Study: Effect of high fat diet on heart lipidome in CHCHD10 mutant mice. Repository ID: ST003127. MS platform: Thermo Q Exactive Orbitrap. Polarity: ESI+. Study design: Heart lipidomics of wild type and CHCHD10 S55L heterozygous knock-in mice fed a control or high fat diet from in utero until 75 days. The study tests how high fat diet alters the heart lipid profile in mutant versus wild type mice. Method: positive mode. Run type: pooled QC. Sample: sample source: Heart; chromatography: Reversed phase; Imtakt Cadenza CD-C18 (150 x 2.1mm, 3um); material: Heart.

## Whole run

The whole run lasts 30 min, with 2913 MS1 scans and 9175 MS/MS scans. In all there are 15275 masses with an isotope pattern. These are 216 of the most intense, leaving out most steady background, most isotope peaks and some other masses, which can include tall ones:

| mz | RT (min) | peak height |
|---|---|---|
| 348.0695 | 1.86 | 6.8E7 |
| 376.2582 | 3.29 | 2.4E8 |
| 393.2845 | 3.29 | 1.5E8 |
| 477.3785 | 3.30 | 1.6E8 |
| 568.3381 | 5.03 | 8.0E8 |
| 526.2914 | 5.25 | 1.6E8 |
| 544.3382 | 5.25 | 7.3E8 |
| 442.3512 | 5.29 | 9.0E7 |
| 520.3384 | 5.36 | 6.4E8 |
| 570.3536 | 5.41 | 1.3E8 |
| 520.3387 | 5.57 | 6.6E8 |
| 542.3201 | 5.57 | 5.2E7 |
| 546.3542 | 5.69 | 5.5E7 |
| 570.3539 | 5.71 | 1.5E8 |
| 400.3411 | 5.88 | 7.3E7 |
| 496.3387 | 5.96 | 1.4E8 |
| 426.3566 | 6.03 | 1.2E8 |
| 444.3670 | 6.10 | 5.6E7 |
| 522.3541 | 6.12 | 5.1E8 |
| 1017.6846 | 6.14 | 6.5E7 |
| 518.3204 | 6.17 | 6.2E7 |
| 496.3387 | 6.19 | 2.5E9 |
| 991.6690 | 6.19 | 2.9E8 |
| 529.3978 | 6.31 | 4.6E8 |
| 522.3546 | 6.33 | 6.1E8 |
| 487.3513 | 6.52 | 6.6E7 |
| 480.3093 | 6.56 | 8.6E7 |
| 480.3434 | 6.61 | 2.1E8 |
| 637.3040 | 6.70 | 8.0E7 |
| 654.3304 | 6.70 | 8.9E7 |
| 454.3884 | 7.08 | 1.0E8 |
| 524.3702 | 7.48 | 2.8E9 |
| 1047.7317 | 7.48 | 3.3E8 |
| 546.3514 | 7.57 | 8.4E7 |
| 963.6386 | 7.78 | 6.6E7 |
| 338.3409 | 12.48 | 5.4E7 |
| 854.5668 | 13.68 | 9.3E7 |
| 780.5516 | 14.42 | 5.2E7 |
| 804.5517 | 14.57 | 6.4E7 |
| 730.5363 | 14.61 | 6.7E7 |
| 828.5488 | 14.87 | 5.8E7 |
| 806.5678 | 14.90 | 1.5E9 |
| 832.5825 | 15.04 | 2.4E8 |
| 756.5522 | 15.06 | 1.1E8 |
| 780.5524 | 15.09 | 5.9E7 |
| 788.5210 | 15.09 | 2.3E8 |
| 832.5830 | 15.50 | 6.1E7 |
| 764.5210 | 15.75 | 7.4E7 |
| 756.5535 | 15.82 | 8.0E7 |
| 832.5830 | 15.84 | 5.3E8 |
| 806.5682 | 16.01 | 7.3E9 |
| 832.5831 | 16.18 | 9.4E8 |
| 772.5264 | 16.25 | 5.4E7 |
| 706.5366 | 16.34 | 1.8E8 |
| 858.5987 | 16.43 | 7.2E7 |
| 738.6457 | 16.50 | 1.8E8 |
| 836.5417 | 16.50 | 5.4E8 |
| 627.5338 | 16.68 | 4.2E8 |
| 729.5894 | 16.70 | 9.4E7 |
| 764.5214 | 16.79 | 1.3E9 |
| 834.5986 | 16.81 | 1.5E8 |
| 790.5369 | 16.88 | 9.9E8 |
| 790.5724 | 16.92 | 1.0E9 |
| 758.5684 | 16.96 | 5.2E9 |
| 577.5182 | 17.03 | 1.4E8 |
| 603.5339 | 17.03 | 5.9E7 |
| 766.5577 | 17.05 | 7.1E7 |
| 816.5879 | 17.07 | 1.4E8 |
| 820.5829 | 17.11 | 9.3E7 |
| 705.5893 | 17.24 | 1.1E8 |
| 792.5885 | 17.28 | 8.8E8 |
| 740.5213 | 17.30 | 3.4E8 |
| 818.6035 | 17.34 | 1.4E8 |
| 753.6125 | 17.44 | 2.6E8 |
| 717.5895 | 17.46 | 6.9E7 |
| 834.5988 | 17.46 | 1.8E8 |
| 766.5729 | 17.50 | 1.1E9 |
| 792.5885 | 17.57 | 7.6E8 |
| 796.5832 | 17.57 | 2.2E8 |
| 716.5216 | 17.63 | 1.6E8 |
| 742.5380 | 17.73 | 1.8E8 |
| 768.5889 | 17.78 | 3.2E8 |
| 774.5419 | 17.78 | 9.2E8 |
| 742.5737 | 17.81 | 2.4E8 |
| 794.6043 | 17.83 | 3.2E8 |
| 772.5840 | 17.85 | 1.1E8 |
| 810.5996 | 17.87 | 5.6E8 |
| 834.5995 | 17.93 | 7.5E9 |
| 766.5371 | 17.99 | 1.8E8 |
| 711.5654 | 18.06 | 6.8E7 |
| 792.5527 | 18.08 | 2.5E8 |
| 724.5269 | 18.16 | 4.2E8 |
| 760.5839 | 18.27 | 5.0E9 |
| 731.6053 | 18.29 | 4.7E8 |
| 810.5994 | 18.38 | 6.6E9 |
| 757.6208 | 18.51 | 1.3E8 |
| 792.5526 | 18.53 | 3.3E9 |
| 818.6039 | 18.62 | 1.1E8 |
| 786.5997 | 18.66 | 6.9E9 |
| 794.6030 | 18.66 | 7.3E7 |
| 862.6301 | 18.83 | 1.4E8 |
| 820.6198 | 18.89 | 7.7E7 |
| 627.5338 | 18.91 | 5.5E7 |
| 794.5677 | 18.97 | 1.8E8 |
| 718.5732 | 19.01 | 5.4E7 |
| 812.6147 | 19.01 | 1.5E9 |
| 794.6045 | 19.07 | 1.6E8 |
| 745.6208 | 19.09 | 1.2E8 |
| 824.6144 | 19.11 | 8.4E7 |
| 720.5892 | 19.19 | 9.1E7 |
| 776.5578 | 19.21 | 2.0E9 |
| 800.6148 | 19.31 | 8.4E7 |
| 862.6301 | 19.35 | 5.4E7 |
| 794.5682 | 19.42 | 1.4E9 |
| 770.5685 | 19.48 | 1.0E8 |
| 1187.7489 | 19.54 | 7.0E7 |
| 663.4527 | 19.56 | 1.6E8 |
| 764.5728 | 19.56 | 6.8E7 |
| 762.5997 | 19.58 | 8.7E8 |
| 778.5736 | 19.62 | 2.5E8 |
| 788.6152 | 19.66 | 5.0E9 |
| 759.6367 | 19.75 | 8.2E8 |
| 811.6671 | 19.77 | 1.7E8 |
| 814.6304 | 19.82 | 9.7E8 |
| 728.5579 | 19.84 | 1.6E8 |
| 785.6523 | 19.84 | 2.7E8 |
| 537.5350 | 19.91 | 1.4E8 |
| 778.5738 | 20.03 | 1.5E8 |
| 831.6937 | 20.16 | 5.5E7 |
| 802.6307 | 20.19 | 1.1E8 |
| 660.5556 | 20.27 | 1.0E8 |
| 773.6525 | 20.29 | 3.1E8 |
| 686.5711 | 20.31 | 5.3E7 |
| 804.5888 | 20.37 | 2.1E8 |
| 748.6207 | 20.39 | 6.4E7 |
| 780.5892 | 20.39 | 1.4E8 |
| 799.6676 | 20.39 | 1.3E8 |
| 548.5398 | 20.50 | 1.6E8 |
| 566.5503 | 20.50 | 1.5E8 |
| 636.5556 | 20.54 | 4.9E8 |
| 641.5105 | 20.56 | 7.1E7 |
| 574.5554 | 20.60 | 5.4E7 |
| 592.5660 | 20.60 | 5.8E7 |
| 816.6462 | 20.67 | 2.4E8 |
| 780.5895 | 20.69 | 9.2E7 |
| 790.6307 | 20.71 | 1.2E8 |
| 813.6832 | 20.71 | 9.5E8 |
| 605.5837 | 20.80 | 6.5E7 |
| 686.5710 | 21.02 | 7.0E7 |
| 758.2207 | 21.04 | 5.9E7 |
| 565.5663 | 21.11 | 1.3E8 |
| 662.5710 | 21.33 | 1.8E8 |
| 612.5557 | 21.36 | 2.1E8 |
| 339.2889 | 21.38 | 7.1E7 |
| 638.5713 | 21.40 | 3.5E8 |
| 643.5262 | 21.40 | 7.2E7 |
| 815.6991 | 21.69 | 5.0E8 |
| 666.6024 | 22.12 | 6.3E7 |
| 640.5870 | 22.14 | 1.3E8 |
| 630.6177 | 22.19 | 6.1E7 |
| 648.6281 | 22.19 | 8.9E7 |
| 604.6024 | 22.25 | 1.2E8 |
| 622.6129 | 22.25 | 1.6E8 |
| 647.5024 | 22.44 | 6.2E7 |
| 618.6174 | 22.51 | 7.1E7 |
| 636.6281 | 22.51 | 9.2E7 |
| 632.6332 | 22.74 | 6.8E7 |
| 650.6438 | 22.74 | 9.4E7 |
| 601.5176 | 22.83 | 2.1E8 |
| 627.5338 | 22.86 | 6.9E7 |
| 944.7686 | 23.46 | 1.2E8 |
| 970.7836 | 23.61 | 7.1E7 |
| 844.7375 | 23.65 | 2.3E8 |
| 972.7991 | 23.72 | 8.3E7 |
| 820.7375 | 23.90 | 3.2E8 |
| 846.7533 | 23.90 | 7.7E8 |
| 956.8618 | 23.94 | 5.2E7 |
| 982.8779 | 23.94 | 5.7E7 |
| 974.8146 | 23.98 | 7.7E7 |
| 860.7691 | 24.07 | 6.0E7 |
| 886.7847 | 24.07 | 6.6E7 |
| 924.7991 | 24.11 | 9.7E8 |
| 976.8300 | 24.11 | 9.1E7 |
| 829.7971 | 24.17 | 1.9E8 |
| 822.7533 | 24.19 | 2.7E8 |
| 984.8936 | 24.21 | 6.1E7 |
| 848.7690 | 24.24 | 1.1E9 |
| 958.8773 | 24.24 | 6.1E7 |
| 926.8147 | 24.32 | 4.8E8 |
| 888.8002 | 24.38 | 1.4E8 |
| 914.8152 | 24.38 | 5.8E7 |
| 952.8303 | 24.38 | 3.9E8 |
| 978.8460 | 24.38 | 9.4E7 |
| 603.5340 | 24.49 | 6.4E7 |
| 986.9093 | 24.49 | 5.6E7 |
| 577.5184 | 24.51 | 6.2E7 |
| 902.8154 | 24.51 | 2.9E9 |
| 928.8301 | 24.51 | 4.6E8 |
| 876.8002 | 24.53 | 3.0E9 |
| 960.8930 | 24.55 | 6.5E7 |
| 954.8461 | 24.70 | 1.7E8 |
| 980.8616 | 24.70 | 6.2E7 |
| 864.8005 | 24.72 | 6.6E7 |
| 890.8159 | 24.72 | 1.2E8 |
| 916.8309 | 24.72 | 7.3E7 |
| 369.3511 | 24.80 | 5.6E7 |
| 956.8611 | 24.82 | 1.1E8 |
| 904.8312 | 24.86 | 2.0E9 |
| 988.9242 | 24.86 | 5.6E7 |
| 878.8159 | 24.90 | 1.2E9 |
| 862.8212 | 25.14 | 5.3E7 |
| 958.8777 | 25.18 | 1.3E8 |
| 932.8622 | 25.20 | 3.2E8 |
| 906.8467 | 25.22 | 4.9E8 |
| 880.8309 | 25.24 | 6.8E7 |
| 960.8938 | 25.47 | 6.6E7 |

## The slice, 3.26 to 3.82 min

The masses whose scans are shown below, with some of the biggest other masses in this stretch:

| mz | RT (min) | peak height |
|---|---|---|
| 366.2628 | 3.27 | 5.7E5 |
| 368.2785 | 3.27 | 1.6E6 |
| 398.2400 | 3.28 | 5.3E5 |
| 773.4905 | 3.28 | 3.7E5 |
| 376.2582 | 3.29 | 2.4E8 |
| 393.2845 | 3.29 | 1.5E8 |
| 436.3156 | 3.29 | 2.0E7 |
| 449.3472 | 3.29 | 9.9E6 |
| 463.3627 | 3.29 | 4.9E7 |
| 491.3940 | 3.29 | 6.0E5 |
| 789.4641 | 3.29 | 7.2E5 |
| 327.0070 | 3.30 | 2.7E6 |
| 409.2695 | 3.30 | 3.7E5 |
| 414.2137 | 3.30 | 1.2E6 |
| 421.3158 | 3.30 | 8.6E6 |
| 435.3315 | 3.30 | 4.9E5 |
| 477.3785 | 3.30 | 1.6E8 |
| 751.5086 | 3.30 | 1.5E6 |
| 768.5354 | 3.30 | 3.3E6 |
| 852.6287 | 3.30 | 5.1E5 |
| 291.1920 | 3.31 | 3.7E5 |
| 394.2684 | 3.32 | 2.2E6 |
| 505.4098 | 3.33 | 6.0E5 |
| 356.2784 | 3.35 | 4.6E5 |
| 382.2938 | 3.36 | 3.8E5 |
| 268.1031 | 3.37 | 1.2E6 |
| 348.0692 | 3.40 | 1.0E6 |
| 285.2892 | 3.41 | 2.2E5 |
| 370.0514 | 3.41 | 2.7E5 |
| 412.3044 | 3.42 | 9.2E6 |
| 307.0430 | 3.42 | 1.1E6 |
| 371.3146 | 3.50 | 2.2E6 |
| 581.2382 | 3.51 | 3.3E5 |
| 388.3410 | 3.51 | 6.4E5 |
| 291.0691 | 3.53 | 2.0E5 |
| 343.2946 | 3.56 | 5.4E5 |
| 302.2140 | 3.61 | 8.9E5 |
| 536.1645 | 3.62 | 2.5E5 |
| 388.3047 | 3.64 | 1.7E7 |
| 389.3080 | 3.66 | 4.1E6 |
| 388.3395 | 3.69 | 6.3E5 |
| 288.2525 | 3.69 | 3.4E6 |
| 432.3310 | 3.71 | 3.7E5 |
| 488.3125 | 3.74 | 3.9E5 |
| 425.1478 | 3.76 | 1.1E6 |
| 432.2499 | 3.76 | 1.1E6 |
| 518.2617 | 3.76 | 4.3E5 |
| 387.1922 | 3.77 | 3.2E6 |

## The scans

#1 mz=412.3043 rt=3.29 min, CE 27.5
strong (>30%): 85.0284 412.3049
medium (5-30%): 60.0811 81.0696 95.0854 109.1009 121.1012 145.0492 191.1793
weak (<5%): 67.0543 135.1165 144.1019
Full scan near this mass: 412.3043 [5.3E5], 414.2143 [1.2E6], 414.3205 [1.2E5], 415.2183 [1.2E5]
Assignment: Fragments are those of a acylcarnitine. Mass fits CAR 16:2;O, C23H41NO5, as [M+H]+. The places of the oxygens and of any double bond are not determined.
Peaks:
  60.0811 C3H10N+
  67.0543 C5H7+
  81.0696 C6H9+
  85.0284 C4H5O2+
  95.0854 C7H11+
  109.1009 C8H13+
  121.1012 C9H13+
  135.1165 C10H15+
  144.1019 C7H14NO2+
  145.0492 C6H9O4+
  191.1793 C14H23+
  412.3049 C23H42NO5+ (precursor)

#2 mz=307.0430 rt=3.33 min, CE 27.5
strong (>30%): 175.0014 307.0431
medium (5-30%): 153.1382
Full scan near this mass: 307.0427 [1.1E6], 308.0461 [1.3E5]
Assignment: [M+K]+ of C10H12N4O5; best candidate, uncertain: Inosine, O=c1nc[nH]c2c1ncn2C1OC(CO)C(O)C1O. This ion alone may not settle the call.
Peaks:
  175.0014 C5H4KN4O+
  307.0431 C10H12KN4O5+ (precursor)

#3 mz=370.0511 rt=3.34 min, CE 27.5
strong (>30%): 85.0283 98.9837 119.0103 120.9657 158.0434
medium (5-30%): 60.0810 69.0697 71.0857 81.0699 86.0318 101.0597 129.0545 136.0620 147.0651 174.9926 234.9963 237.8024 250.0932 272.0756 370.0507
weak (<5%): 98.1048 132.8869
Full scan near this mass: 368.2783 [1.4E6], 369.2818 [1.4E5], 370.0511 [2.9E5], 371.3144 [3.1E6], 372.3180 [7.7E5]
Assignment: Likely adenosine 5'-monophosphate, Nc1ncnc2c1ncn2C1OC(COP(=O)(O)O)C(O)C1O or a close isomer (C10H14N5O7P, [M+Na]+). Class: Purine nucleotides.
Peaks:
  60.0810 C3H10N+
  69.0697 C5H9+
  71.0857 C5H11+
  81.0699 C6H9+
  85.0283 C4H5O2+
  101.0597 C5H9O2+
  119.0103 C5H4NaO2+
  136.0620 C5H6N5+
  158.0434 C5H5N5Na+
  272.0756 C10H11N5NaO3+ loss of H3PO4
  370.0507 C10H14N5NaO7P+ (precursor)
Candidates for C10H14N5O7P [M+Na]+, with the chance of each:
  adenosine 5'-monophosphate, Nc1ncnc2c1ncn2C1OC(COP(=O)(O)O)C(O)C1O: 32%
  3'-AMP, Nc1ncnc2c1ncn2C1OC(CO)C(OP(=O)(O)O)C1O: 3%
  other: 65%

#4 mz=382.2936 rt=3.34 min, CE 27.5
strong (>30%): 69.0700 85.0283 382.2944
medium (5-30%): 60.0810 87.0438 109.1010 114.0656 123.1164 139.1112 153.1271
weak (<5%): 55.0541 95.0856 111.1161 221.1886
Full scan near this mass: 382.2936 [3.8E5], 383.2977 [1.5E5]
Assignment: Composition C22H40NO4+; not identified further.
Peaks:
  55.0541 C4H7+
  60.0810 C3H10N+
  69.0700 C5H9+
  85.0283 C4H5O2+
  87.0438 C4H7O2+
  95.0856 C7H11+
  109.1010 C8H13+
  111.1161 C8H15+
  123.1164 C9H15+
  139.1112 C9H15O+
  153.1271 C10H17O+
  382.2944 C22H40NO4+ (precursor)

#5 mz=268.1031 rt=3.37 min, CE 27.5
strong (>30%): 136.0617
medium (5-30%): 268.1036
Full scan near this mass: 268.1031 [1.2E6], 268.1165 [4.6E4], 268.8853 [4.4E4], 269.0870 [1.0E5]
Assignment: C10H13N5O4, seen as [M+H]+; assigned to Adenosine, Nc1ncnc2c1ncn2C1OC(CO)C(O)C1O. Class: Purine nucleosides.
Peaks:
  136.0617 C5H6N5+ protonated adenine
  268.1036 C10H14N5O4+ (precursor)
Candidates for C10H13N5O4 [M+H]+, with the chance of each:
  Adenosine, Nc1ncnc2c1ncn2C1OC(CO)C(O)C1O: 90%
  other: 10%

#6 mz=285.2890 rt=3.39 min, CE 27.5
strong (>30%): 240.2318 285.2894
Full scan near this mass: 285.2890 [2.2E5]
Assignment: Ion formula probably C17H37N2O+.
Peaks:
  240.2318 C15H30NO+ loss of C2H7N
  285.2894 C17H37N2O+ (precursor)
Candidates for C17H36N2O [M+H]+, with the chance of each:
  N-[3-(Dimethylamino)propyl]dodecanamide, CCCCCCCCCCCC(=O)NCCCN(C)C: 45%
  N-[2-(dimethylamino)ethyl]tridecanamide, CCCCCCCCCCCCC(=O)NCCN(C)C: 13%
  other: 42%

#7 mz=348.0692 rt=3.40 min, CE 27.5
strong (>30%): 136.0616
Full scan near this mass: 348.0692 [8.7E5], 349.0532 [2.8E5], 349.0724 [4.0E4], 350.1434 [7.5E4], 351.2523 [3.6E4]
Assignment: [M+H]+ of C10H14N5O7P; best candidate, uncertain: adenosine 5'-monophosphate, Nc1ncnc2c1ncn2C1OC(COP(=O)(O)O)C(O)C1O. Class: Purine nucleotides.
Peaks:
  136.0616 C5H6N5+
Candidates for C10H14N5O7P [M+H]+, with the chance of each:
  adenosine 5'-monophosphate, Nc1ncnc2c1ncn2C1OC(COP(=O)(O)O)C(O)C1O: 58%
  3'-AMP, Nc1ncnc2c1ncn2C1OC(CO)C(OP(=O)(O)O)C1O: 3%
  other: 39%

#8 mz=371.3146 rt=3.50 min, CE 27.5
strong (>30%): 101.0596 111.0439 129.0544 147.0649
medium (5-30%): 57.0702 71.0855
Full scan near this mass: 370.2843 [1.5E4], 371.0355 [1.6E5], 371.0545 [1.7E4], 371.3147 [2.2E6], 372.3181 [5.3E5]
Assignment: Putatively Di(2-ethylhexyl) adipate (C22H42O4, [M+H]+): CCCCC(CC)COC(=O)CCCCC(=O)OCC(CC)CCCC A positional isomer or stereoisomer could give the same spectrum. (Fatty Acyls).
Peaks:
  57.0702 C4H9+ (*CCCC)
  71.0855 C5H11+
  101.0596 C5H9O2+
  111.0439 C6H7O2+
  129.0544 C6H9O3+
  147.0649 C6H11O4+

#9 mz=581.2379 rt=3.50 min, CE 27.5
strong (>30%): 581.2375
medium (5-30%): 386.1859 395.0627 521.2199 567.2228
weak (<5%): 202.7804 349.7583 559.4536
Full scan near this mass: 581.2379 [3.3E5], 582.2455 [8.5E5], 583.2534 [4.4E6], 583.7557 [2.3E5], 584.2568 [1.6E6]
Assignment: Not annotated.

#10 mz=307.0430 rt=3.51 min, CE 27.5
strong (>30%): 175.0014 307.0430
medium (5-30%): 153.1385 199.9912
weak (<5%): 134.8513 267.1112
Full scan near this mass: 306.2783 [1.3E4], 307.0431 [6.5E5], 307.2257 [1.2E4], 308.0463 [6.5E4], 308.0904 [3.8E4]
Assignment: Precursor loses C5H8O4 to 175.0014.

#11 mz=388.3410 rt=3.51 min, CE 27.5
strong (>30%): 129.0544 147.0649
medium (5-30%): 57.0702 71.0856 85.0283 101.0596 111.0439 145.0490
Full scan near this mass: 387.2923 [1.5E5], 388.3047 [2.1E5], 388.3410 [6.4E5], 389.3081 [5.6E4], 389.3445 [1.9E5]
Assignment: Composition C22H46NO4+; not identified further. Class: Fatty Acyls.
Peaks:
  57.0702 C4H9+
  71.0856 C5H11+
  85.0283 C4H5O2+
  101.0596 C5H9O2+
  111.0439 C6H7O2+
  129.0544 C6H9O3+
  145.0490 C6H9O4+
  147.0649 C6H11O4+

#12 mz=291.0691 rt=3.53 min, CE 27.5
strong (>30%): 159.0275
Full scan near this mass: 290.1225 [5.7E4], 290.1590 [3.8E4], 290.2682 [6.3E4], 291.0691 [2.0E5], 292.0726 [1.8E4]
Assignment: Likely Inosine, O=c1nc[nH]c2c1ncn2C1OC(CO)C(O)C1O (C10H12N4O5, [M+Na]+). Class: Purine nucleosides.
Peaks:
  159.0275 C5H4N4NaO+
Candidates for C10H12N4O5 [M+Na]+, with the chance of each:
  Inosine, O=c1nc[nH]c2c1ncn2C1OC(CO)C(O)C1O: 73%
  Allopurinol riboside, OCC1OC(n2ncc3c(O)ncnc32)C(O)C1O: 4%
  other: 23%

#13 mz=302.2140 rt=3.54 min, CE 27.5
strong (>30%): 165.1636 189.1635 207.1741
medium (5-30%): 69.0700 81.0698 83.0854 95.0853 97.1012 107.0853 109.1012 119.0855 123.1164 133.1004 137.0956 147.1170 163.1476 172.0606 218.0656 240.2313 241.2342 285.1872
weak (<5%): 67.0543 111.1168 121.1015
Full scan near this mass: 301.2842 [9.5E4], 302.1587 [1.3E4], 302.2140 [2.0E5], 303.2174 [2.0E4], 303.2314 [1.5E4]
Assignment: Ion formula probably C16H32NO2S+.
Peaks:
  67.0543 C5H7+
  69.0700 C5H9+
  81.0698 C6H9+
  83.0854 C6H11+
  95.0853 C7H11+
  97.1012 C7H13+
  107.0853 C8H11+
  109.1012 C8H13+
  111.1168 C8H15+
  119.0855 C9H11+
  121.1015 C9H13+
  123.1164 C9H15+
  133.1004 C10H13+
  137.0956 C9H13O+
  147.1170 C11H15+
  163.1476 C12H19+
  165.1636 C12H21+
  189.1635 C14H21+
  207.1741 C14H23O+
  240.2313 C15H30NO+ loss of CH2OS
  285.1872 C16H29O2S+ loss of NH3

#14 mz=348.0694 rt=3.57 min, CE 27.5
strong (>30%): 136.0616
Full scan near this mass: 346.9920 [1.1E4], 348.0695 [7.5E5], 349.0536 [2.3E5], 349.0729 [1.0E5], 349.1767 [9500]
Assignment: Tentatively adenosine 5'-monophosphate, Nc1ncnc2c1ncn2C1OC(COP(=O)(O)O)C(O)C1O or a related isomer (C10H14N5O7P, [M+H]+).
Peaks:
  136.0616 C5H6N5+
Candidates for C10H14N5O7P [M+H]+, with the chance of each:
  adenosine 5'-monophosphate, Nc1ncnc2c1ncn2C1OC(COP(=O)(O)O)C(O)C1O: 41%
  2'-Adenylic acid, Nc1ncnc2c1ncn2C1OC(CO)C(O)C1OP(=O)(O)O: 9%
  3'-AMP, Nc1ncnc2c1ncn2C1OC(CO)C(OP(=O)(O)O)C1O: 5%
  Alpha-adenosine monophosphate, Nc1ncnc2ncn(C3OC(COP(=O)(O)O)C(O)C3O)c12: 5%
  other: 40%

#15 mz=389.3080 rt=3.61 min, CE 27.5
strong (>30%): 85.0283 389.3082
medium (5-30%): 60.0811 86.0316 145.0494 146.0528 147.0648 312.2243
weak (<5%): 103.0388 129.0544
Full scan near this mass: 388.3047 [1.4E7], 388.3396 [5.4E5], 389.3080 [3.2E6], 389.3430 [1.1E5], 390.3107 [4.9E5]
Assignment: Composition C21H42NO5+; not identified further. What was isolated is the M+1 isotope of that ion.

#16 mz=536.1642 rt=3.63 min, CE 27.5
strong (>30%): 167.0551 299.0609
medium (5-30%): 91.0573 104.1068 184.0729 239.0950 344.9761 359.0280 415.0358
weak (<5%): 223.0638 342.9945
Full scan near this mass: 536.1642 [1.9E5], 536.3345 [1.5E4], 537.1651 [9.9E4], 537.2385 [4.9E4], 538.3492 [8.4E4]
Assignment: Likely siloxane background ion.

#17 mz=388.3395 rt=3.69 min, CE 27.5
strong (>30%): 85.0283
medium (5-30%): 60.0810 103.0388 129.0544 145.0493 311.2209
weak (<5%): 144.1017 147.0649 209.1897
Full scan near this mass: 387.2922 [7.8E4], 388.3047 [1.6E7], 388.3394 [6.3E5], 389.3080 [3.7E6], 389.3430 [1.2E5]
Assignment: Likely Di(2-ethylhexyl) adipate, CCCCC(CC)COC(=O)CCCCC(=O)OCC(CC)CCCC (C22H42O4, [M+NH4]+). Class: Fatty Acyls. This scan alone may not settle the call. The spectrum may be mixed.
Peaks:
  85.0283 C4H5O2+
  103.0388 C4H7O3+
  129.0544 C6H9O3+
  145.0493 C6H9O4+
  147.0649 C6H11O4+
  209.1897 C14H25O+
Candidates for C22H42O4 [M+NH4]+, with the chance of each:
  Di(2-ethylhexyl) adipate, CCCCC(CC)COC(=O)CCCCC(=O)OCC(CC)CCCC: 81%
  other: 19%

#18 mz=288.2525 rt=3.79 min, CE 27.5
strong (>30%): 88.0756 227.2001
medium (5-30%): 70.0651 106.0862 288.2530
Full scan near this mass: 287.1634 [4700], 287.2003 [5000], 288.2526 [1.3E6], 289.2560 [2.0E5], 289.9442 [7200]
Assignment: Tentatively Lauryl diethanolamide, CCCCCCCCCCCC(=O)N(CCO)CCO or a related isomer (C16H33NO3, [M+H]+). Class: Fatty Acyls.
Peaks:
  70.0651 C4H8N+
  88.0756 C4H10NO+
  106.0862 C4H12NO2+
  227.2001 C14H27O2+ loss of C2H7NO
  288.2530 C16H34NO3+ (precursor)

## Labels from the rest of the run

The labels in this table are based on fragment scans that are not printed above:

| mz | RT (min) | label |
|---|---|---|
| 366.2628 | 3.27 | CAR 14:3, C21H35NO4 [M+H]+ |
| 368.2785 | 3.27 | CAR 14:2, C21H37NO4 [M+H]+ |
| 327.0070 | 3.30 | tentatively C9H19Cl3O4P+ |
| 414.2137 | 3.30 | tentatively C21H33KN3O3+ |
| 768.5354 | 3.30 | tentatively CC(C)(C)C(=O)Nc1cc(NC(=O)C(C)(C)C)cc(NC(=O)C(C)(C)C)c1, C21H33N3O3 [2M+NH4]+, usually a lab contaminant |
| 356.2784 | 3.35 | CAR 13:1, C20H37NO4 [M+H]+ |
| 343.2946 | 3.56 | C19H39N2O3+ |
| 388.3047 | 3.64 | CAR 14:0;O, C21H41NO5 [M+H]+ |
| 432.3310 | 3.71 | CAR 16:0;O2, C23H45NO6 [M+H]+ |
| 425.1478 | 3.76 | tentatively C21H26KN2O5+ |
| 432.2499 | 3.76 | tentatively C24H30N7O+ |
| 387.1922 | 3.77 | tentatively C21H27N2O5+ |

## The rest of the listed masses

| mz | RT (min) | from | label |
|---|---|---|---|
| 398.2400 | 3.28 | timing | probably [M+Na]+ of the molecule that gives 414.2137 (tentatively C21H33N3O3) |
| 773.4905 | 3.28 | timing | probably [2M+Na]+ of the molecule that gives 768.5354 (C21H33N3O3), usually a lab contaminant |
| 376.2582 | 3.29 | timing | probably [M+H]+ of the molecule that gives 768.5354 (C21H33N3O3), usually a lab contaminant |
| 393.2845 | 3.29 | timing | probably [M+NH4]+ of the molecule that gives 768.5354 (C21H33N3O3), usually a lab contaminant |
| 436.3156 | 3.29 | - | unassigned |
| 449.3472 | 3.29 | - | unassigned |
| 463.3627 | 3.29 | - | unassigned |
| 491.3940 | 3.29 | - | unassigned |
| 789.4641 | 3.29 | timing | probably [2M+K]+ of the molecule that gives 768.5354 (C21H33N3O3), usually a lab contaminant |
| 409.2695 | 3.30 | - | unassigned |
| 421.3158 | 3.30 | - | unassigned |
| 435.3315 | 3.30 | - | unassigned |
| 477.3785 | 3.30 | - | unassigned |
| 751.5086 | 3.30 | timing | probably [2M+H]+ of the molecule that gives 768.5354 (C21H33N3O3), usually a lab contaminant |
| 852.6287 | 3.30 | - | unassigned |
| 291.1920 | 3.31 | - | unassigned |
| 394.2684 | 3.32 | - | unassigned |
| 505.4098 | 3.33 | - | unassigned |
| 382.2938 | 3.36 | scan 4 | C22H40NO4+ |
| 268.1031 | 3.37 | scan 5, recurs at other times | Adenosine, C10H13N5O4 [M+H]+ (perhaps background, or a peak's tail) |
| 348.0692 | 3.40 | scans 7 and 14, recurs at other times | tentatively adenosine 5'-monophosphate, C10H14N5O7P [M+H]+ (perhaps background, or a peak's tail) |
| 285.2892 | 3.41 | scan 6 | tentatively C17H37N2O+ |
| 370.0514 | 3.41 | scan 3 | likely adenosine 5'-monophosphate or an isomer, C10H14N5O7P [M+Na]+ |
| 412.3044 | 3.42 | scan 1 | CAR 16:2;O, C23H41NO5 [M+H]+ |
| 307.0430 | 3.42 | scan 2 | tentatively Inosine, C10H12N4O5 [M+K]+ |
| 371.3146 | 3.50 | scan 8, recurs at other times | putatively Di(2-ethylhexyl) adipate, C22H42O4 [M+H]+, usually a lab contaminant (perhaps background, or a peak's tail) |
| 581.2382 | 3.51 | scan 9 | unassigned |
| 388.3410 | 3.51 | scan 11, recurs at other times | C22H46NO4+ (perhaps background, or a peak's tail) |
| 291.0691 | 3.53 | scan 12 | likely Inosine, C10H12N4O5 [M+Na]+ |
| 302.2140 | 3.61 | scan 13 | tentatively C16H32NO2S+ |
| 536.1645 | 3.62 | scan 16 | probably a siloxane background ion |
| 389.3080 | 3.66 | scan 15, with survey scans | probably an isotope peak of 388.3047 |
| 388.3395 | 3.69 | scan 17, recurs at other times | likely Di(2-ethylhexyl) adipate, C22H42O4 [M+NH4]+ (the spectrum may be mixed), usually a lab contaminant (perhaps background, or a peak's tail) |
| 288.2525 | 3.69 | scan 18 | tentatively Lauryl diethanolamide or an isomer, C16H33NO3 [M+H]+, usually a lab contaminant |
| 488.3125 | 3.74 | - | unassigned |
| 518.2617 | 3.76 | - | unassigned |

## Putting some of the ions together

- At 3.30 min, 6 masses probably come from one molecule, tentatively CC(C)(C)C(=O)Nc1cc(NC(=O)C(C)(C)C)cc(NC(=O)C(C)(C)C)c1 (C21H33N3O3), usually a lab contaminant: 768.5354 [2M+NH4]+, 376.2582 [M+H]+, 393.2845 [M+NH4]+, 751.5086 [2M+H]+, 773.4905 [2M+Na]+ and 789.4641 [2M+K]+.
- At 3.30 min, 2 masses probably come from one molecule, C21H33N3O3: 414.2137 [M+K]+ and 398.2400 [M+Na]+.